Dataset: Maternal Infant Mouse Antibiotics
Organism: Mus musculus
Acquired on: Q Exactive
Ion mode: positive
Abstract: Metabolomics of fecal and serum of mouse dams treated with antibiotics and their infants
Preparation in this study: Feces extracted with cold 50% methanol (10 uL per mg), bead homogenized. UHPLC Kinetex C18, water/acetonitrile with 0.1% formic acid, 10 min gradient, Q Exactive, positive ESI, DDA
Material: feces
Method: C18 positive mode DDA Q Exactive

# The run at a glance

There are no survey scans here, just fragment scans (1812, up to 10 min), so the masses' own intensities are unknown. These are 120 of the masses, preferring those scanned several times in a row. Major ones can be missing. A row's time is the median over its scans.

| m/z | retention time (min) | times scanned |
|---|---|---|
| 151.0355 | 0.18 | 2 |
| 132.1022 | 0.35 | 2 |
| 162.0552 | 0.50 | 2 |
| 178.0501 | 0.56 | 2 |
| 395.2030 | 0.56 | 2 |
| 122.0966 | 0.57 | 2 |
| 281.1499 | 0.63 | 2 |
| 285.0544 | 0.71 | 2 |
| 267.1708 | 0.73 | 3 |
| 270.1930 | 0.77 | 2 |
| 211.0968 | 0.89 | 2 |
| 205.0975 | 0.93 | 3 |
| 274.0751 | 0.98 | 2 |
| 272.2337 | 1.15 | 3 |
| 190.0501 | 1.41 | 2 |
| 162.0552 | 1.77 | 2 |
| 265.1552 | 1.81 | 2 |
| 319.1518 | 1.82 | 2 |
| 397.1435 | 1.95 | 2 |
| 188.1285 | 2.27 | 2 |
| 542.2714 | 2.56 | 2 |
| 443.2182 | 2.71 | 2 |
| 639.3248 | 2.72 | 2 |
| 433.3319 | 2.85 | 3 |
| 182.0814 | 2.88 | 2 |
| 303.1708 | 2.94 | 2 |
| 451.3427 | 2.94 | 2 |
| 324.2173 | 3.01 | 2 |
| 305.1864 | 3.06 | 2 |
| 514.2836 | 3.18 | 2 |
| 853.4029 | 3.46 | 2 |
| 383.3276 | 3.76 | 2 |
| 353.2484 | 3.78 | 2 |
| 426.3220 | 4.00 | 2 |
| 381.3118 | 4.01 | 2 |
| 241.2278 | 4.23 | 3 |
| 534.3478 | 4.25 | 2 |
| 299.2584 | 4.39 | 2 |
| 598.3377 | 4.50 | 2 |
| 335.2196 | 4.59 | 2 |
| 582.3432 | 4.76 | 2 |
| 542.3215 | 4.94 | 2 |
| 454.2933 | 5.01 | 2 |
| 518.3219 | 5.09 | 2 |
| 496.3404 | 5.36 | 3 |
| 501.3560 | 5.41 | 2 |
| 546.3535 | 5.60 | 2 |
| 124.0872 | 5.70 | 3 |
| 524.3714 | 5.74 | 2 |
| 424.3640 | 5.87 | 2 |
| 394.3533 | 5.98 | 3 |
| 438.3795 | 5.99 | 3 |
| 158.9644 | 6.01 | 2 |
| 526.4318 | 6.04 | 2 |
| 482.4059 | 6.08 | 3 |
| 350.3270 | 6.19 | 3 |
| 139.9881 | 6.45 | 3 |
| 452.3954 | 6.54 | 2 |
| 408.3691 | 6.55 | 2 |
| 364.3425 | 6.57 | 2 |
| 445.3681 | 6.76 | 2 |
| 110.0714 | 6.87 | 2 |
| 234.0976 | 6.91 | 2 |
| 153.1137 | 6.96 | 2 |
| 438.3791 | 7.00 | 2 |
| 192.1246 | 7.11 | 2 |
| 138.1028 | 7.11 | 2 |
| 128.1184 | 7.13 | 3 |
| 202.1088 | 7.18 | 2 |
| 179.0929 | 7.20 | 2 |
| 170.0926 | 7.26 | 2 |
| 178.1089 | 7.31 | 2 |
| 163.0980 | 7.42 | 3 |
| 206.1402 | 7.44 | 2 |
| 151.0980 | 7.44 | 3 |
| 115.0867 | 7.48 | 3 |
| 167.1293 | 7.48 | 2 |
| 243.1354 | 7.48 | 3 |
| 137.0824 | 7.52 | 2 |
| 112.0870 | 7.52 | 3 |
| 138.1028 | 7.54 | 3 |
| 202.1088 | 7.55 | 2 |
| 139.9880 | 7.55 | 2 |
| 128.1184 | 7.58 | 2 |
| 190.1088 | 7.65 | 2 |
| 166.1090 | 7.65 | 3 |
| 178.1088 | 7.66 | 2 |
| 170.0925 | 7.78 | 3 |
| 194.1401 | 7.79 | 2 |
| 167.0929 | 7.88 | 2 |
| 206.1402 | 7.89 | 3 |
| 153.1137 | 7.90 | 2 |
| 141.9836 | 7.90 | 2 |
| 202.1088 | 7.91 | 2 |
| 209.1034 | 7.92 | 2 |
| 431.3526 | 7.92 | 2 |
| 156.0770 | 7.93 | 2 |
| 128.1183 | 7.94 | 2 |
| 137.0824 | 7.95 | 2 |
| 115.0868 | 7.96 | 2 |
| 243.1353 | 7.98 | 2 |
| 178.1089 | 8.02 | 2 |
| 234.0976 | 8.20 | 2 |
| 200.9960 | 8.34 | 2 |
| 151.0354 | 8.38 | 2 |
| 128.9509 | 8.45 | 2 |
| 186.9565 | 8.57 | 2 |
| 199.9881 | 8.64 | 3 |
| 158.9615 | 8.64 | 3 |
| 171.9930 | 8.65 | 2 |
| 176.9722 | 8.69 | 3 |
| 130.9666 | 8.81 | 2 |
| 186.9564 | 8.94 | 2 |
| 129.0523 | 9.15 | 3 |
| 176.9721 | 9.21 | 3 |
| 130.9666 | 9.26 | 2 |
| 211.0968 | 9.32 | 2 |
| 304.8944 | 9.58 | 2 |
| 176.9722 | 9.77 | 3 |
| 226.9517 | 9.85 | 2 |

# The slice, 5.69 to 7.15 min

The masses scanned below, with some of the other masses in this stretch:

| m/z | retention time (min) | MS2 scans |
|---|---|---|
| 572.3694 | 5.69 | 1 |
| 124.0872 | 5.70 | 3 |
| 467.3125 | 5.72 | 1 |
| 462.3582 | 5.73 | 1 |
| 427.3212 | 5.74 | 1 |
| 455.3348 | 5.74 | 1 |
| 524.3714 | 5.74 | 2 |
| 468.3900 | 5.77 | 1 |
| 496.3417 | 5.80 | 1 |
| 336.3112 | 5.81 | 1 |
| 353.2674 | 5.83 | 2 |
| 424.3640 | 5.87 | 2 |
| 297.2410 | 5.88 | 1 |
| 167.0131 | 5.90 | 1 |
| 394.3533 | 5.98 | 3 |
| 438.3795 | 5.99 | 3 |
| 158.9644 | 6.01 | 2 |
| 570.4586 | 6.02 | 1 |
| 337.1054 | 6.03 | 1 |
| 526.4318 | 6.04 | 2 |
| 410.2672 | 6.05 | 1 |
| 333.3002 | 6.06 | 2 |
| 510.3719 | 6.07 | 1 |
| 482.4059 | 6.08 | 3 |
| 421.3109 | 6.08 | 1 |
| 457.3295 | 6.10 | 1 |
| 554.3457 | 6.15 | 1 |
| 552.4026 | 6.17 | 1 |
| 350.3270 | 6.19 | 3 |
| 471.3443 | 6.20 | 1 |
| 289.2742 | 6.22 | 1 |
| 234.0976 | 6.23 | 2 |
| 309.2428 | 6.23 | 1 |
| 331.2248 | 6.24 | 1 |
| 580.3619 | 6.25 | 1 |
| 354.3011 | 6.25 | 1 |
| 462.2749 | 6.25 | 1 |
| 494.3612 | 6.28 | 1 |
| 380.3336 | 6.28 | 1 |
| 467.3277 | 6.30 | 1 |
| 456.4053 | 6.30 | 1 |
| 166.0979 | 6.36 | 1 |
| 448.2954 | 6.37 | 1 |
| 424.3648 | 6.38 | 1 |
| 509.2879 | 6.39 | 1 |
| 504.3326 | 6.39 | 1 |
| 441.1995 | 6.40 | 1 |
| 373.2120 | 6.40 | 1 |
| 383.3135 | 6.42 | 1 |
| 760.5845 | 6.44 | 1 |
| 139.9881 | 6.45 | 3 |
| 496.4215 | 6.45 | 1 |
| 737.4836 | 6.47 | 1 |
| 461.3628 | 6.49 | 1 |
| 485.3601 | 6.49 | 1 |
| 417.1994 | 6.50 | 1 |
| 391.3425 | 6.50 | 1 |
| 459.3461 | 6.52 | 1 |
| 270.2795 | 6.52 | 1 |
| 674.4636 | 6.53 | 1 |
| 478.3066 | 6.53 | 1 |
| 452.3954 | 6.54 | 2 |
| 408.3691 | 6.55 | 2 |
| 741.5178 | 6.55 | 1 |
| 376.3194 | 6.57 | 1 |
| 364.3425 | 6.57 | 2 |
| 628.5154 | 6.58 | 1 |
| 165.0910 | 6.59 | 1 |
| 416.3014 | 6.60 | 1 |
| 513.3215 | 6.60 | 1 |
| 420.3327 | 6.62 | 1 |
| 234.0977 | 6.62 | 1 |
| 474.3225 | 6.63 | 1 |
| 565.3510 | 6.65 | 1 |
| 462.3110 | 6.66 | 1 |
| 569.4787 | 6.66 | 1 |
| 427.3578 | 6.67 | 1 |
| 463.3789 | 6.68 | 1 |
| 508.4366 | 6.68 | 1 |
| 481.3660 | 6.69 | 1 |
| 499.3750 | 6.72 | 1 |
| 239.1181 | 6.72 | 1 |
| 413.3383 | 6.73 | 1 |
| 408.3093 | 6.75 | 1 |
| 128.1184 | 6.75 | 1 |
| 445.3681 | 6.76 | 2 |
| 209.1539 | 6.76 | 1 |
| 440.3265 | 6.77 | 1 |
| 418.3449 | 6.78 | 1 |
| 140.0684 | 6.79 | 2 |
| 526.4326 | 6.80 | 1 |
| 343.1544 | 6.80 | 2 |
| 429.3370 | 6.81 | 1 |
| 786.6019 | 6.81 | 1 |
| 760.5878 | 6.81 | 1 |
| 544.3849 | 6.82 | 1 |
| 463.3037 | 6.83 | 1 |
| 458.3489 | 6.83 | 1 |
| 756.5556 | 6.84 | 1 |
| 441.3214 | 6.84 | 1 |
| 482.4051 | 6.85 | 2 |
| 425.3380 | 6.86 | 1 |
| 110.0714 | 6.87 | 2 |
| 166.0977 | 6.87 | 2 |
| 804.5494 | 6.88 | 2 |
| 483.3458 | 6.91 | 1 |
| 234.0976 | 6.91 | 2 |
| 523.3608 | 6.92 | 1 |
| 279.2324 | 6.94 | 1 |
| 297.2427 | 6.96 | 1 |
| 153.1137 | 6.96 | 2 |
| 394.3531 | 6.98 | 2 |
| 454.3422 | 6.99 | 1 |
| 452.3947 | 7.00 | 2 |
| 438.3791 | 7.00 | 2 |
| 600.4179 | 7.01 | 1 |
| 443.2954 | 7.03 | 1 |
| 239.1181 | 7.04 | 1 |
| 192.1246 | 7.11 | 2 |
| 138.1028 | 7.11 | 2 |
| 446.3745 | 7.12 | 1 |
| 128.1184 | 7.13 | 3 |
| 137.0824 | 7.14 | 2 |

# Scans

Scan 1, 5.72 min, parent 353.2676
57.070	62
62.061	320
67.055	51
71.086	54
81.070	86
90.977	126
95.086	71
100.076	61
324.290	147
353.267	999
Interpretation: Low-mass fragments fit 100.076 C5H10NO+, 95.086 C7H11+, 81.070 C6H9+, 71.086 C5H11+, 67.055 C5H7+, 62.061 C2H8NO+, 57.070 C4H9+.

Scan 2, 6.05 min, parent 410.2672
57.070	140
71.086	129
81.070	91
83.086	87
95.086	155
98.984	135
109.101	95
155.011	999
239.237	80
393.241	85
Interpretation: [M+NH4]+ of C19H37O6P; probably CPA(16:0/0:0), CCCCCCCCCCCCCCCC(=O)OCC1COP(=O)(O)O1 or a near isomer.
Peaks:
  57.070 C4H9+
  71.086 C5H11+
  81.070 C6H9+
  83.086 C6H11+
  95.086 C7H11+
  98.984 H4O4P+
  109.101 C8H13+
  155.011 C3H8O5P+
  239.237 C16H31O+
  393.241 C19H38O6P+ loss of NH3

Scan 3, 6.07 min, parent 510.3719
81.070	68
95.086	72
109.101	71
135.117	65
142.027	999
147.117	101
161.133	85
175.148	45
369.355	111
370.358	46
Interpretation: [M+H]+ of C29H52NO4P; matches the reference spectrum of CC(C)CCCC(C)C1CCC2C3CC=C4CC(OP(=O)(O)OCCN)CCC4(C)C3CCC12C.
Peaks:
  81.070 C6H9+
  95.086 C7H11+
  109.101 C8H13+
  135.117 C10H15+
  142.027 C2H9NO4P+
  147.117 C11H15+
  161.133 C12H17+
  175.148 C13H19+

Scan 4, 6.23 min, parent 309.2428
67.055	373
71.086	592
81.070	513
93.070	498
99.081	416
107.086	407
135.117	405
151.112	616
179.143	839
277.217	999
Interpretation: Tentatively the lipid FA 18:3;O methyl ester (C19H32O3, [M+H]+).
Peaks:
  67.055 C5H7+
  71.086 C5H11+
  81.070 C6H9+
  93.070 C7H9+
  99.081 C6H11O+
  107.086 C8H11+
  135.117 C10H15+
  151.112 C10H15O+
  179.143 C12H19O+
  277.217 C18H29O2+ loss of CH4O

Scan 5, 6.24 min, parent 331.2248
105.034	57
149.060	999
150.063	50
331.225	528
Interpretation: Elutes with scan 4, and together they fit one molecule, C19H32O3, as [M+H]+ there and [M+Na]+ here. So this ion is probably C19H32NaO3+.
Peaks:
  105.034 C7H5O+
  149.060 C9H9O2+
  331.225 C19H32NaO3+ (precursor)

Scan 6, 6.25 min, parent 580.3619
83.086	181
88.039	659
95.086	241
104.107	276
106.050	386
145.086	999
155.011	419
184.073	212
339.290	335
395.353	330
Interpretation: Tentatively the lipid LPS 22:1 (C28H54NO9P, [M+H]+).
Peaks:
  83.086 C6H11+
  88.039 C3H6NO2+
  95.086 C7H11+
  104.107 C5H14NO+
  106.050 C3H8NO3+
  145.086 C7H13O3+
  155.011 C3H8O5P+
  184.073 C5H15NO4P+
  339.290 C21H39O3+
  395.353 C25H47O3+

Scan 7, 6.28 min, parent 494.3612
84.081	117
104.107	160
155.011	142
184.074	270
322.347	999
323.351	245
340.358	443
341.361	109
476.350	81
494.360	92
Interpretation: C25H53NO6P+; most likely C25H52NO6P as [M+H]+. No structure assigned. Class: Glycerophospholipids.
Peaks:
  84.081 C5H10N+
  104.107 C5H14NO+
  155.011 C3H8O5P+
  184.074 C5H15NO4P+
  322.347 C22H44N+
  340.358 C22H46NO+
  476.350 C25H51NO5P+ loss of H2O
  494.360 C25H53NO6P+ (precursor)

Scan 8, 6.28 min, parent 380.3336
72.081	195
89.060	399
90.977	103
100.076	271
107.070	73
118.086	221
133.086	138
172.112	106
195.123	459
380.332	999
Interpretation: Low-mass fragments fit 172.112 C12H14N+, 133.086 C6H13O3+, 118.086 C5H12NO2+, 107.070 C4H11O3+, 100.076 C5H10NO+, 89.060 C4H9O2+, 72.081 C4H10N+. Often a marker: 133.086 (polyethylene glycol unit), 89.060 (polyethylene glycol unit); isomers are possible.

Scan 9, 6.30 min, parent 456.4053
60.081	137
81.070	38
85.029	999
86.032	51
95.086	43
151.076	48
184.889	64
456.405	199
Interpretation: CAR 20:0, C27H53NO4, [M+H]+; acylcarnitine by its class-specific fragments.
Peaks:
  60.081 C3H10N+
  85.029 C4H5O2+
  95.086 C7H11+
  151.076 C9H11O2+
  456.405 C27H54NO4+ (precursor)

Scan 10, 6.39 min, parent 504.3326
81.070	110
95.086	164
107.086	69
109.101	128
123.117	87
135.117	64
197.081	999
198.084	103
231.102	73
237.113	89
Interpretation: Composition C29H46NO6+; not identified further.
Peaks:
  81.070 C6H9+
  95.086 C7H11+
  107.086 C8H11+
  109.101 C8H13+
  123.117 C9H15+
  135.117 C10H15+
  197.081 C10H13O4+
  231.102 C14H15O3+
  237.113 C13H17O4+

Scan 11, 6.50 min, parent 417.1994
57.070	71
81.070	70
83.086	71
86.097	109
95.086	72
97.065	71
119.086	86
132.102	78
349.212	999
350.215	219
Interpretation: Low-mass fragments fit 132.102 C6H14NO2+, 119.086 C9H11+, 97.065 C6H9O+, 95.086 C7H11+, 86.097 C5H12N+, 83.086 C6H11+, 81.070 C6H9+.

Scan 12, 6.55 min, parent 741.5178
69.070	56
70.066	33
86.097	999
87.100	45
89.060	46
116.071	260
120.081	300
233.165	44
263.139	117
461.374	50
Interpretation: C42H69N4O7+; most likely C42H68N4O7 as [M+H]+. No structure assigned.
Peaks:
  69.070 C5H9+
  86.097 C5H12N+
  116.071 C5H10NO2+
  120.081 C8H10N+
  233.165 C14H21N2O+
  263.139 C14H19N2O3+
  461.374 C28H49N2O3+

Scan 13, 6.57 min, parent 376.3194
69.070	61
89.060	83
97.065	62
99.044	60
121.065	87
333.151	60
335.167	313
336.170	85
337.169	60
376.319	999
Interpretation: Composition C22H43NNaO2+; not identified further. Another ion of the same compound would help confirm this.
Peaks:
  69.070 C5H9+
  97.065 C6H9O+
  99.044 C5H7O2+
  121.065 C8H9O+
  376.319 C22H43NNaO2+ (precursor)

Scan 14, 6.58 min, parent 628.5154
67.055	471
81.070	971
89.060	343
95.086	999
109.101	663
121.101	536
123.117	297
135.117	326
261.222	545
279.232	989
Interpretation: C36H70NO7+; most likely C36H66O7 as [M+NH4]+. No structure assigned.
Peaks:
  67.055 C5H7+
  81.070 C6H9+
  95.086 C7H11+
  109.101 C8H13+
  121.101 C9H13+
  123.117 C9H15+
  135.117 C10H15+
  261.222 C18H29O+
  279.232 C18H31O2+

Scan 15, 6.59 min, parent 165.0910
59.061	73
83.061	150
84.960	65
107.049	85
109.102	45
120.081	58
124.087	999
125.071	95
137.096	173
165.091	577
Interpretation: C10H13O2+; most likely C10H12O2 as [M+H]+. No structure assigned.

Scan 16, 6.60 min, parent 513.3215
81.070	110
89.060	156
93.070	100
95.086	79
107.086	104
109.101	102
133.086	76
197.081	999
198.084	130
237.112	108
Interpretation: C31H45O6+; most likely C31H44O6 as [M+H]+. No structure assigned.
Peaks:
  81.070 C6H9+
  93.070 C7H9+
  95.086 C7H11+
  107.086 C8H11+
  109.101 C8H13+
  197.081 C10H13O4+
  237.112 C13H17O4+

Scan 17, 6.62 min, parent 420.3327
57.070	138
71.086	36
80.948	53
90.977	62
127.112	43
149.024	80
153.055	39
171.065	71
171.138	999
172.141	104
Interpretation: Likely Triethylene glycol bis(2-ethylhexanoate), CCCCC(CC)C(=O)OCCOCCOCCOC(=O)C(CC)CCCC (C22H42O6, [M+NH4]+).
Possible structures for C22H42O6 [M+NH4]+ (probability):
  Triethylene glycol bis(2-ethylhexanoate), CCCCC(CC)C(=O)OCCOCCOCCOC(=O)C(CC)CCCC (79%)
  something else (21%)
Peaks:
  57.070 C4H9+ from *CCCC
  127.112 C8H15O+ from *C(=O)C(CC)CCCC
  171.065 C8H11O4+
  171.138 C10H19O2+ from *CCOC(=O)C(CC)CCCC

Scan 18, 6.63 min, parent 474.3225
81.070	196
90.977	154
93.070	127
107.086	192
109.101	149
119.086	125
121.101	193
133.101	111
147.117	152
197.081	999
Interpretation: C28H44NO5+; most likely C28H40O5 as [M+NH4]+. No structure assigned. This scan alone may not settle the call.
Peaks:
  81.070 C6H9+
  93.070 C7H9+
  107.086 C8H11+
  109.101 C8H13+
  119.086 C9H11+
  121.101 C9H13+
  133.101 C10H13+
  147.117 C11H15+
  197.081 C10H13O4+

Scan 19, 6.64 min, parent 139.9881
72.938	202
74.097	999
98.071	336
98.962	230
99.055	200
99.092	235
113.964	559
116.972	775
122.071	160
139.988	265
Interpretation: Likely inorganic or metal-containing ion. This scan alone may not settle the call.

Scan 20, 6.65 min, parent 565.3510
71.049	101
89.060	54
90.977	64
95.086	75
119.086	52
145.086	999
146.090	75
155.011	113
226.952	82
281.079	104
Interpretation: Best ion formula, uncertain: C28H54O9P+.
Peaks:
  71.049 C4H7O+
  89.060 C4H9O2+
  95.086 C7H11+
  119.086 C9H11+
  145.086 C7H13O3+
  155.011 C3H8O5P+
  281.079 C10H18O7P+

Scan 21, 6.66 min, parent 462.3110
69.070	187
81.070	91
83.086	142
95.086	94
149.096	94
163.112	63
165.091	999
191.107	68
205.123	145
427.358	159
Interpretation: Low-mass fragments fit 165.091 C10H13O2+, 163.112 C11H15O+, 149.096 C10H13O+, 95.086 C7H11+, 83.086 C6H11+, 81.070 C6H9+, 69.070 C5H9+.

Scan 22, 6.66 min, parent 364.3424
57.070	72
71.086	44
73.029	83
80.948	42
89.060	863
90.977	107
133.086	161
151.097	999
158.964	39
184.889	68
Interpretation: Tentatively 2-[2-(2-tetradecoxyethoxy)ethoxy]ethanol, CCCCCCCCCCCCCCOCCOCCOCCO or a related isomer (C20H42O4, [M+NH4]+). Class: Organooxygen compounds.
Peaks:
  57.070 C4H9+
  71.086 C5H11+
  73.029 C3H5O2+
  151.097 C6H15O4+

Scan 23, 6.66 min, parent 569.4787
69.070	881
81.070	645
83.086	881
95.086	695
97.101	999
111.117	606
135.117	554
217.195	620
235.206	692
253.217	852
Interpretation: Best ion formula, uncertain: C34H65O6+.
Peaks:
  69.070 C5H9+
  81.070 C6H9+
  83.086 C6H11+
  95.086 C7H11+
  97.101 C7H13+
  111.117 C8H15+
  135.117 C10H15+
  217.195 C16H25+
  235.206 C16H27O+
  253.217 C16H29O2+

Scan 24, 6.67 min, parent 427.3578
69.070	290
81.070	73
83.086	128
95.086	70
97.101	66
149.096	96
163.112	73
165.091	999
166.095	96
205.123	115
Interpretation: C29H47O2+; most likely C29H46O2 as [M+H]+. No structure assigned.
Possible structures for C29H46O2 [M+H]+ (probability):
  CC(C)=CCCC(C)=CCCC(C)CCCC1(C)CCc2c(C)c(O)c(C)c(C)c2O1 (49%)
  something else (51%)
Peaks:
  69.070 C5H9+
  81.070 C6H9+
  83.086 C6H11+
  95.086 C7H11+
  97.101 C7H13+
  149.096 C10H13O+
  163.112 C11H15O+
  165.091 C10H13O2+
  205.123 C13H17O2+

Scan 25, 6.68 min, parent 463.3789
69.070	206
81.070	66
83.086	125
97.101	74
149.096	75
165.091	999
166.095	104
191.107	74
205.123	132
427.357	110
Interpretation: Tentatively Cc1c(C)c2c(c(C)c1O)CCC(C)(CCCC(C)CCCC(C)(O)CCCC(C)(C)O)O2 or a related isomer (C29H50O4, [M+H]+).
Possible structures for C29H50O4 [M+H]+ (probability):
  Cc1c(C)c2c(c(C)c1O)CCC(C)(CCCC(C)CCCC(C)(O)CCCC(C)(C)O)O2 (15%)
  Cc1c(C)c2c(c(C)c1O)CCC(C)(CCCC(C)CC(O)CC(C)CCCC(C)(C)O)O2 (5%)
  something else (80%)
Peaks:
  69.070 C5H9+
  81.070 C6H9+
  83.086 C6H11+
  97.101 C7H13+
  149.096 C10H13O+
  165.091 C10H13O2+
  191.107 C12H15O2+
  205.123 C13H17O2+
  427.357 C29H47O2+ loss of 2 H2O

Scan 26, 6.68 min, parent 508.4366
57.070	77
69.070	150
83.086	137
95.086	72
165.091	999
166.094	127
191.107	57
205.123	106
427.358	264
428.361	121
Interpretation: C31H58NO4+; most likely C31H54O4 as [M+NH4]+. No structure assigned.
Peaks:
  57.070 C4H9+
  69.070 C5H9+
  83.086 C6H11+
  95.086 C7H11+
  165.091 C10H13O2+
  191.107 C12H15O2+
  205.123 C13H17O2+
  427.358 C29H47O2+

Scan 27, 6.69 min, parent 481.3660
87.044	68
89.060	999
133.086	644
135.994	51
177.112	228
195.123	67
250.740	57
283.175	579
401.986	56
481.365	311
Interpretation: C30H50NaO3+; most likely C30H50O3 as [M+Na]+. No structure assigned. Class: Prenol lipids. Another ion of the same compound would help confirm this.
Peaks:
  87.044 C4H7O2+
  481.365 C30H50NaO3+ (precursor)

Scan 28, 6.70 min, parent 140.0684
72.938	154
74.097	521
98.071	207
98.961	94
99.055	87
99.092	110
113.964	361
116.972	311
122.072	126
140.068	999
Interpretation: Low-mass fragments fit 99.055 C4H7N2O+, 98.071 C4H8N3+.

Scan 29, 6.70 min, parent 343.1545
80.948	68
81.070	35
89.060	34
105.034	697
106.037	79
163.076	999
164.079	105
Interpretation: [M+H]+ of C20H22O5; best candidate, uncertain: Di(propylene glycol) dibenzoate, CC(COCC(C)OC(=O)c1ccccc1)OC(=O)c1ccccc1. Class: Benzene and substituted derivatives.
Possible structures for C20H22O5 [M+H]+ (probability):
  Di(propylene glycol) dibenzoate, CC(COCC(C)OC(=O)c1ccccc1)OC(=O)c1ccccc1 (60%)
  2-(2-benzoyloxypropoxy)propyl benzoate, CC(COC(=O)c1ccccc1)OCC(C)OC(=O)c1ccccc1 (11%)
  3-(3-benzoyloxypropoxy)propyl benzoate, O=C(OCCCOCCCOC(=O)c1ccccc1)c1ccccc1 (10%)
  2-(1-benzoyloxypropan-2-yloxy)propyl benzoate, CC(COC(=O)c1ccccc1)OC(C)COC(=O)c1ccccc1 (9%)
  something else (10%)
Peaks:
  105.034 C7H5O+
  163.076 C10H11O2+

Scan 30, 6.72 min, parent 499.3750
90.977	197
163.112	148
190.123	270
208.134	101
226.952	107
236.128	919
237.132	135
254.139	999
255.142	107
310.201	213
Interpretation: Best ion formula, uncertain: C27H51N2O6+.
Peaks:
  163.112 C11H15O+
  190.123 C12H16NO+
  208.134 C12H18NO2+
  236.128 C13H18NO3+
  254.139 C13H20NO4+
  310.201 C17H28NO4+

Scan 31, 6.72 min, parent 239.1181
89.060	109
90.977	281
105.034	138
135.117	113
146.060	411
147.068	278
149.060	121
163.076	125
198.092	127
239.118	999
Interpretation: Best ion formula, uncertain: C15H15N2O+. This spectrum alone may not be enough to confirm it.
Peaks:
  105.034 C7H5O+
  146.060 C9H8NO+ loss of C6H7N
  147.068 C9H9NO+•
  198.092 C13H12NO+ loss of C2H3N
  239.118 C15H15N2O+ (precursor)

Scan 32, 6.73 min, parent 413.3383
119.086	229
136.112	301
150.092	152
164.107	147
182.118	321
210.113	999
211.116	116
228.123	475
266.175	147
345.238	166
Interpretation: Best ion formula, uncertain: C23H45N2O4+.
Peaks:
  119.086 C9H11+
  136.112 C9H14N+
  150.092 C9H12NO+
  164.107 C10H14NO+
  182.118 C10H16NO2+
  210.113 C11H16NO3+
  228.123 C11H18NO4+

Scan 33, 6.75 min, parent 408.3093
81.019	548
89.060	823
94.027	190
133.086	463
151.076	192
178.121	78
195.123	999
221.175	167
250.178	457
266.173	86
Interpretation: Best ion formula, uncertain: C22H43NNaO4+.
Peaks:
  94.027 C3H5NNaO+
  151.076 C9H11O2+
  178.121 C9H17NNaO+
  221.175 C11H25O4+
  250.178 C13H25NNaO2+
  266.173 C13H25NNaO3+

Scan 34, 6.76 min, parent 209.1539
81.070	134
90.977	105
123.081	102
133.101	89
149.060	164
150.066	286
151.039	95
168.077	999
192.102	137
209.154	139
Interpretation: Best ion formula, uncertain: C13H21O2+. Much of the strong signal is not assigned to this ion.

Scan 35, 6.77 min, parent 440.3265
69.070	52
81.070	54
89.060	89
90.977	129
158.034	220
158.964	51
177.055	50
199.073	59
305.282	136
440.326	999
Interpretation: Low-mass fragments fit 89.060 C4H9O2+, 81.070 C6H9+, 69.070 C5H9+. Often a marker: 89.060 (polyethylene glycol unit); isomers are possible.

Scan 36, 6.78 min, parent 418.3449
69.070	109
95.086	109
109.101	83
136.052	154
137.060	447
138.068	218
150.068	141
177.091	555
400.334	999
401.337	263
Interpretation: Ranked ion formulas (unconfirmed): C24H49ClNO2+ 0.21. Neutral losses: H2O to 400.334. Low-mass fragments fit 137.060 C8H9O2+, 109.101 C8H13+, 95.086 C7H11+, 69.070 C5H9+.

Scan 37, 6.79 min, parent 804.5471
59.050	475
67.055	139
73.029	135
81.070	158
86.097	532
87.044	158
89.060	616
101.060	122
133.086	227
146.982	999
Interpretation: Low-mass fragments fit 133.086 C6H13O3+, 101.060 C5H9O2+, 89.060 C4H9O2+, 87.044 C4H7O2+, 86.097 C5H12N+, 81.070 C6H9+, 73.029 C3H5O2+, 67.055 C5H7+, 59.050 C3H7O+. Often a marker: 133.086 (polyethylene glycol unit), 89.060 (polyethylene glycol unit); isomers are possible.

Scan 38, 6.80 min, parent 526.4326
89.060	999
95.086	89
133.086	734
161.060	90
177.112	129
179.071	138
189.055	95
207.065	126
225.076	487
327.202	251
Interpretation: C27H60NO8+; most likely C27H56O8 as [M+NH4]+. No structure assigned. Class: Organooxygen compounds. This scan alone may not settle the call.
Possible structures for C27H56O8 [M+NH4]+ (probability):
  CCCCCCCCCCCCCOCCOCCOCCOCCOCCOCCOCCO (17%)
  CCCCCCCCCCCC(C)OCCOCCOCCOCCOCCOCCOCCO (in silico) (9%)
  something else (74%)
Peaks:
  95.086 C7H11+
  161.060 C10H9O2+
  179.071 C10H11O3+
  327.202 C14H31O8+

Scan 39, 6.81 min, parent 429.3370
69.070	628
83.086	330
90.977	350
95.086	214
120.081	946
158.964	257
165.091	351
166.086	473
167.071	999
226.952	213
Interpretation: Low-mass fragments fit 167.071 C9H11O3+, 166.086 C9H12NO2+, 165.091 C10H13O2+, 120.081 C8H10N+, 95.086 C7H11+, 83.086 C6H11+, 69.070 C5H9+. Often a marker: 120.081 (phenylalanine immonium); isomers are possible.

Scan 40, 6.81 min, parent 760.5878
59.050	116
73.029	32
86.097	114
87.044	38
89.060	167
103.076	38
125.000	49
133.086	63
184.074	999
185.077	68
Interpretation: PC 34:1, C42H82NO8P, [M+H]+; phosphatidylcholine by its class-specific fragments.
Peaks:
  59.050 C3H7O+
  86.097 C5H12N+
  125.000 C2H6O4P+
  184.074 C5H15NO4P+

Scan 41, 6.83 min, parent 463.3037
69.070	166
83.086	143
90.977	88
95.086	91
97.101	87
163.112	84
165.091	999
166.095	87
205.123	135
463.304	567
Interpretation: Composition C25H44NaO6+; not identified further. Another ion of the same compound would help confirm this.
Peaks:
  69.070 C5H9+
  83.086 C6H11+
  95.086 C7H11+
  97.101 C7H13+
  163.112 C11H15O+
  165.091 C10H13O2+
  205.123 C13H17O2+
  463.304 C25H44NaO6+ (precursor)

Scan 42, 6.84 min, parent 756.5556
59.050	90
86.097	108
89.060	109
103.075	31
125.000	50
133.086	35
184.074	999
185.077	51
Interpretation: phosphatidylcholine; PC 34:3; C42H78NO8P; [M+H]+.
Peaks:
  59.050 C3H7O+
  86.097 C5H12N+
  125.000 C2H6O4P+
  184.074 C5H15NO4P+

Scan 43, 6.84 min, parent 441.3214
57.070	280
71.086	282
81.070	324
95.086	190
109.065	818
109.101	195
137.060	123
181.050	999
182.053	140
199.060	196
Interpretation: Best ion formula, uncertain: C25H45O6+.
Possible structures for C25H44O6 [M+H]+ (probability):
  3,4-bis(2-ethylhexoxycarbonyl)cyclohexane-1-carboxylic acid, CCCCC(CC)COC(=O)C1CCC(C(=O)O)CC1C(=O)OCC(CC)CCCC (9%)
  3,5-bis(2-ethylhexoxycarbonyl)cyclohexane-1-carboxylic acid, CCCCC(CC)COC(=O)C1CC(C(=O)O)CC(C(=O)OCC(CC)CCCC)C1 (5%)
  2,5-bis(2-ethylhexoxycarbonyl)cyclohexane-1-carboxylic acid, CCCCC(CC)COC(=O)C1CCC(C(=O)OCC(CC)CCCC)C(C(=O)O)C1 (5%)
  CC(C)CCCCCOC(=O)C1CCC(C(=O)O)CC1C(=O)OCCCCCC(C)C (4%)
  3,4-bis(octoxycarbonyl)cyclohexane-1-carboxylic acid, CCCCCCCCOC(=O)C1CCC(C(=O)O)CC1C(=O)OCCCCCCCC (3%)
  something else (74%)
Peaks:
  57.070 C4H9+
  71.086 C5H11+
  81.070 C6H9+
  95.086 C7H11+
  109.065 C7H9O+
  109.101 C8H13+
  137.060 C8H9O2+
  181.050 C9H9O4+
  199.060 C9H11O5+

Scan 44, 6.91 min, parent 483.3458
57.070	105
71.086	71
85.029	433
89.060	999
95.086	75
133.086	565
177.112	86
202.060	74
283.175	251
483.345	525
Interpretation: Composition C29H48NaO4+; not identified further. Class: Prenol lipids. Another ion of the same compound would help confirm this.
Peaks:
  57.070 C4H9+
  71.086 C5H11+
  85.029 C4H5O2+
  95.086 C7H11+
  483.345 C29H48NaO4+ (precursor)

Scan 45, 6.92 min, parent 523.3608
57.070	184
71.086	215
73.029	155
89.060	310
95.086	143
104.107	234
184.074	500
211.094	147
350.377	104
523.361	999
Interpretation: Low-mass fragments fit 104.107 C5H14NO+, 95.086 C7H11+, 89.060 C4H9O2+, 73.029 C3H5O2+, 71.086 C5H11+, 57.070 C4H9+. Often a marker: 104.107 (choline), 89.060 (polyethylene glycol unit); isomers are possible.

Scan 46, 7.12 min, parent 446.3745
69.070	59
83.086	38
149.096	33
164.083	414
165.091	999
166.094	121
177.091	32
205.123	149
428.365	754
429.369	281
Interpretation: Formula C27H47N3O2 ([M+H]+), rings plus double bonds: 6. No structure assigned.
Peaks:
  69.070 C5H9+
  164.083 C10H12O2+•
  165.091 C10H13O2+
  205.123 C13H17O2+
  428.365 C27H46N3O+ loss of H2O

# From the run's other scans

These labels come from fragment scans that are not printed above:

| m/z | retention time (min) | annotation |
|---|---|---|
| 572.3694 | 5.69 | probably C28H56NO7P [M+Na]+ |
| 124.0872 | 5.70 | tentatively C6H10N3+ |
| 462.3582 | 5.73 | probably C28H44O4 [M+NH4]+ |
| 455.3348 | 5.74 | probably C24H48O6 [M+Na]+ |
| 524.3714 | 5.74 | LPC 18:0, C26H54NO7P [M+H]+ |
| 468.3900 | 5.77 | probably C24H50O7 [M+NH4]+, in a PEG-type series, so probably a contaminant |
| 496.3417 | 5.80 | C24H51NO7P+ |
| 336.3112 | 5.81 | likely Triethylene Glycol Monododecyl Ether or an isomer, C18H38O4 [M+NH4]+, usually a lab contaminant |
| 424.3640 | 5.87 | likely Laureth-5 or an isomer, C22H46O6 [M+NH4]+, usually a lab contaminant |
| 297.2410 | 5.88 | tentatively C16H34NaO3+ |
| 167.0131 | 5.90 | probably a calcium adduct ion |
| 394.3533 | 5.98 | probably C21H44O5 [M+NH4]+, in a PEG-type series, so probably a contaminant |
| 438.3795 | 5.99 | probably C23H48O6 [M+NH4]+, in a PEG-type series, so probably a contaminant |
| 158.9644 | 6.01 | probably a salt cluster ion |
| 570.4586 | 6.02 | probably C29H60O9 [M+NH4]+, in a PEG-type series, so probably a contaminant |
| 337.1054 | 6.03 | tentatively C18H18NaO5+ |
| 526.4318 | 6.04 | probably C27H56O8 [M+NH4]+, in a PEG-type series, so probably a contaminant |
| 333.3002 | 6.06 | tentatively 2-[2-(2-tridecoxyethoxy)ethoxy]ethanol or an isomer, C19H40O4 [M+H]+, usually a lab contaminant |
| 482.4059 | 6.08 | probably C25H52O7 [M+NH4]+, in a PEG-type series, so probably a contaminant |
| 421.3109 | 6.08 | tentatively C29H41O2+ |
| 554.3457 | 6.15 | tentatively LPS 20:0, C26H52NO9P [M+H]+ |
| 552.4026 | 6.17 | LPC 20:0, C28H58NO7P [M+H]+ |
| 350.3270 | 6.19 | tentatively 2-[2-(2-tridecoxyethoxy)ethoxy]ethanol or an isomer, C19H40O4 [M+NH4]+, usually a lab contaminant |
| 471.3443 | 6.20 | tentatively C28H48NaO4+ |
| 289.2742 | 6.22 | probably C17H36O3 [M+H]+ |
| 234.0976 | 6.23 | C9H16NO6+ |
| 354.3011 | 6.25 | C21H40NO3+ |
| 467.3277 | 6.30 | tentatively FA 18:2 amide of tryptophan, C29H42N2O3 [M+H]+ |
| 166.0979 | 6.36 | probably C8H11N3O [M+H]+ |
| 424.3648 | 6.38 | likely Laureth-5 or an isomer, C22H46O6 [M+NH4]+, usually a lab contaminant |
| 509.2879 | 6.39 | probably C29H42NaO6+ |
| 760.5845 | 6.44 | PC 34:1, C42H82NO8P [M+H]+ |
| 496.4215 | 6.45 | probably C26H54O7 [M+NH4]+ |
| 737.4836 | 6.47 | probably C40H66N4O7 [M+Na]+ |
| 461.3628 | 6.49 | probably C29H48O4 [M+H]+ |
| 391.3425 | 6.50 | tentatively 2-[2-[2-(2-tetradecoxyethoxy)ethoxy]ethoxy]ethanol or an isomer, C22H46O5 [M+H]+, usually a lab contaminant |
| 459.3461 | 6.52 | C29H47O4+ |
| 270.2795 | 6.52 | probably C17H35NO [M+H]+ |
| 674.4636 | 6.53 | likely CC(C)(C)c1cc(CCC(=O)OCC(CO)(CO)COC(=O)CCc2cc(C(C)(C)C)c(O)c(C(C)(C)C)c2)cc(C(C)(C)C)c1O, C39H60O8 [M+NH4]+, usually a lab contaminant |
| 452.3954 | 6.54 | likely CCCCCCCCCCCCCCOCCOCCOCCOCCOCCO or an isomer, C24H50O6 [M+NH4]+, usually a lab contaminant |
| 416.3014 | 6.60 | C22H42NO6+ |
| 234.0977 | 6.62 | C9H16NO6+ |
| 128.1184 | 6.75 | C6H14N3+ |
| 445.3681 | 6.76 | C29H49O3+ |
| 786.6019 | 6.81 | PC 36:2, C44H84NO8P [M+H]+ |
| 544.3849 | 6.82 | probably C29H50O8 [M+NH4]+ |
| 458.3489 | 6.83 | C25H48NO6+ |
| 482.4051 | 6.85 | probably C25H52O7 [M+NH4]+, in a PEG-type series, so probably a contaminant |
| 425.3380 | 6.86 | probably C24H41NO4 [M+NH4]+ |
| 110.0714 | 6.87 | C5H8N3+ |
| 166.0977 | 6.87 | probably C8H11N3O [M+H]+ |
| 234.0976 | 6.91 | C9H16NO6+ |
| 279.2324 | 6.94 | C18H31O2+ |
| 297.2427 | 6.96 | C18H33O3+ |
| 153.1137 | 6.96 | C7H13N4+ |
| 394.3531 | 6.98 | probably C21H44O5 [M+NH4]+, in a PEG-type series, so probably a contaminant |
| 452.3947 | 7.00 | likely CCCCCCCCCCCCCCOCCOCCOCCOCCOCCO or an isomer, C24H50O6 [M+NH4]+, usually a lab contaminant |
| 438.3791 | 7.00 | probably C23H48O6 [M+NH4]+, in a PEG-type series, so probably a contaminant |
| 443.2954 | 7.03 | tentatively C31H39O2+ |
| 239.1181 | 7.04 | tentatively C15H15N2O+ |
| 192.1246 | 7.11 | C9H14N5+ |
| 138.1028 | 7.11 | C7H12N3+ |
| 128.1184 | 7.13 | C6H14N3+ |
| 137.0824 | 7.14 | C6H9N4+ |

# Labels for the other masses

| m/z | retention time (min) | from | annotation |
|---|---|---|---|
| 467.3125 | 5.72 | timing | probably [M+Na]+ of the molecule that gives 462.3582 (C28H44O4) |
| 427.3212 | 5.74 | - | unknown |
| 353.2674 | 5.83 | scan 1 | unknown |
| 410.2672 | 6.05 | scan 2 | likely CPA(16:0/0:0) or an isomer, C19H37O6P [M+NH4]+ |
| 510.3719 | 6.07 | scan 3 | putatively CC(C)CCCC(C)C1CCC2C3CC=C4CC(OP(=O)(O)OCCN)CCC4(C)C3CCC12C, C29H52NO4P [M+H]+ |
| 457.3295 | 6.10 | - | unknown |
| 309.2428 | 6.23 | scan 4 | tentatively FA 18:3;O methyl ester, C19H32O3 [M+H]+ |
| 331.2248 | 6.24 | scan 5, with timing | probably [M+Na]+ of the molecule that gives 309.2428 (tentatively FA 18:3;O methyl ester) |
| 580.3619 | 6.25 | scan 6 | tentatively LPS 22:1, C28H54NO9P [M+H]+ |
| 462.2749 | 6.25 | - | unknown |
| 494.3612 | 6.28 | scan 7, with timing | probably C25H52NO6P [M+H]+, though it may just be [M+K]+ of the molecule that gives 456.4053 (CAR 20:0) |
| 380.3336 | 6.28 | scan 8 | unknown |
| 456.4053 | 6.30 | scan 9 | CAR 20:0, C27H53NO4 [M+H]+ |
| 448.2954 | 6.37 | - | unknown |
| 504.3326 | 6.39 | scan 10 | C29H46NO6+ |
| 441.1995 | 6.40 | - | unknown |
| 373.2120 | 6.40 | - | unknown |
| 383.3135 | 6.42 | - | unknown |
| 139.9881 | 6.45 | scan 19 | probably an inorganic or metal-containing ion |
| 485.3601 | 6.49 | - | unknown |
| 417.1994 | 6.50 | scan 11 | unknown |
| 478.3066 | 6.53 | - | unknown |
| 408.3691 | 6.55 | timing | probably [M+NH4]+ of the molecule that gives 391.3425 (C22H46O5), usually a lab contaminant |
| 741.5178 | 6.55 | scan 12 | probably C42H68N4O7 [M+H]+ |
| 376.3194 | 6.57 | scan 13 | probably C22H43NNaO2+ |
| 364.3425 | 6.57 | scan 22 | tentatively 2-[2-(2-tetradecoxyethoxy)ethoxy]ethanol or an isomer, C20H42O4 [M+NH4]+, usually a lab contaminant |
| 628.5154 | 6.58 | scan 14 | probably C36H66O7 [M+NH4]+ |
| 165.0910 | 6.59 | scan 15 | probably C10H12O2 [M+H]+ |
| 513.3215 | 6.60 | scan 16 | probably C31H44O6 [M+H]+ |
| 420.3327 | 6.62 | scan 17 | likely Triethylene glycol bis(2-ethylhexanoate), C22H42O6 [M+NH4]+, usually a lab contaminant |
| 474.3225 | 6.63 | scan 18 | probably C28H40O5 [M+NH4]+ |
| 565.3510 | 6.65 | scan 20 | tentatively C28H54O9P+ |
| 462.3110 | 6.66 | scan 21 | unknown |
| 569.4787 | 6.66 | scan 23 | tentatively C34H65O6+ |
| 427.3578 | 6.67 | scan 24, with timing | probably [M+H-2H2O]+ of the molecule that gives 463.3789 (C29H50O4) |
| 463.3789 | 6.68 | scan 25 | tentatively Cc1c(C)c2c(c(C)c1O)CCC(C)(CCCC(C)CCCC(C)(O)CCCC(C)(C)O)O2 or an isomer, C29H50O4 [M+H]+ |
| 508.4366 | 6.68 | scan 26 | probably C31H54O4 [M+NH4]+ |
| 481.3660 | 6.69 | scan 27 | probably C30H50O3 [M+Na]+ |
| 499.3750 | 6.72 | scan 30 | tentatively C27H51N2O6+ |
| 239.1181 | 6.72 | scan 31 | tentatively C15H15N2O+ |
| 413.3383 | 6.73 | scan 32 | tentatively C23H45N2O4+ |
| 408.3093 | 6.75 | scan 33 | tentatively C22H43NNaO4+ |
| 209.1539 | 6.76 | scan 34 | tentatively C13H21O2+ (the spectrum may be mixed) |
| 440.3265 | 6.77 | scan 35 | unknown |
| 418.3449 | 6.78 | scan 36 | unknown |
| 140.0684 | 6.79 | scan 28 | unknown |
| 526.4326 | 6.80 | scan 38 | probably C27H56O8 [M+NH4]+, in a PEG-type series, so probably a contaminant |
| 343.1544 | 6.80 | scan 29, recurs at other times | tentatively Di(propylene glycol) dibenzoate, C20H22O5 [M+H]+, usually a lab contaminant (perhaps background, or a peak's tail) |
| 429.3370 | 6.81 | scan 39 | unknown |
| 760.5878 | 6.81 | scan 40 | PC 34:1, C42H82NO8P [M+H]+ |
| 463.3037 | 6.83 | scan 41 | probably C25H44NaO6+ |
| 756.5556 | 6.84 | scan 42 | PC 34:3, C42H78NO8P [M+H]+ |
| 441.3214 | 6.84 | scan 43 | tentatively C25H45O6+ |
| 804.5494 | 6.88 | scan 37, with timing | probably [M+2Na-H]+ of the molecule that gives 760.5878 (PC 34:1) |
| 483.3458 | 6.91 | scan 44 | probably C29H48NaO4+ |
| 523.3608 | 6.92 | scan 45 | unknown |
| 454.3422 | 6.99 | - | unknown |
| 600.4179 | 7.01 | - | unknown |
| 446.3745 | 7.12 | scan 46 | probably C27H47N3O2 [M+H]+ |

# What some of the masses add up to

- At 5.73 min, 2 masses probably come from one molecule, C28H44O4: 462.3582 [M+NH4]+ and 467.3125 [M+Na]+.
- At 6.23 min, 2 masses probably come from one molecule, tentatively FA 18:3;O methyl ester (C19H32O3): 309.2428 [M+H]+ and 331.2248 [M+Na]+.
- At 6.50 min, 2 masses probably come from one molecule, tentatively 2-[2-[2-(2-tetradecoxyethoxy)ethoxy]ethoxy]ethanol or an isomer (C22H46O5), usually a lab contaminant: 391.3425 [M+H]+ and 408.3691 [M+NH4]+.
- At 6.68 min, 2 masses probably come from one molecule, tentatively Cc1c(C)c2c(c(C)c1O)CCC(C)(CCCC(C)CCCC(C)(O)CCCC(C)(C)O)O2 or an isomer (C29H50O4): 463.3789 [M+H]+ and 427.3578 [M+H-2H2O]+.
- At 6.81 min, 2 masses probably come from one molecule, PC 34:1 (C42H82NO8P): 760.5878 [M+H]+ and 804.5494 [M+2Na-H]+.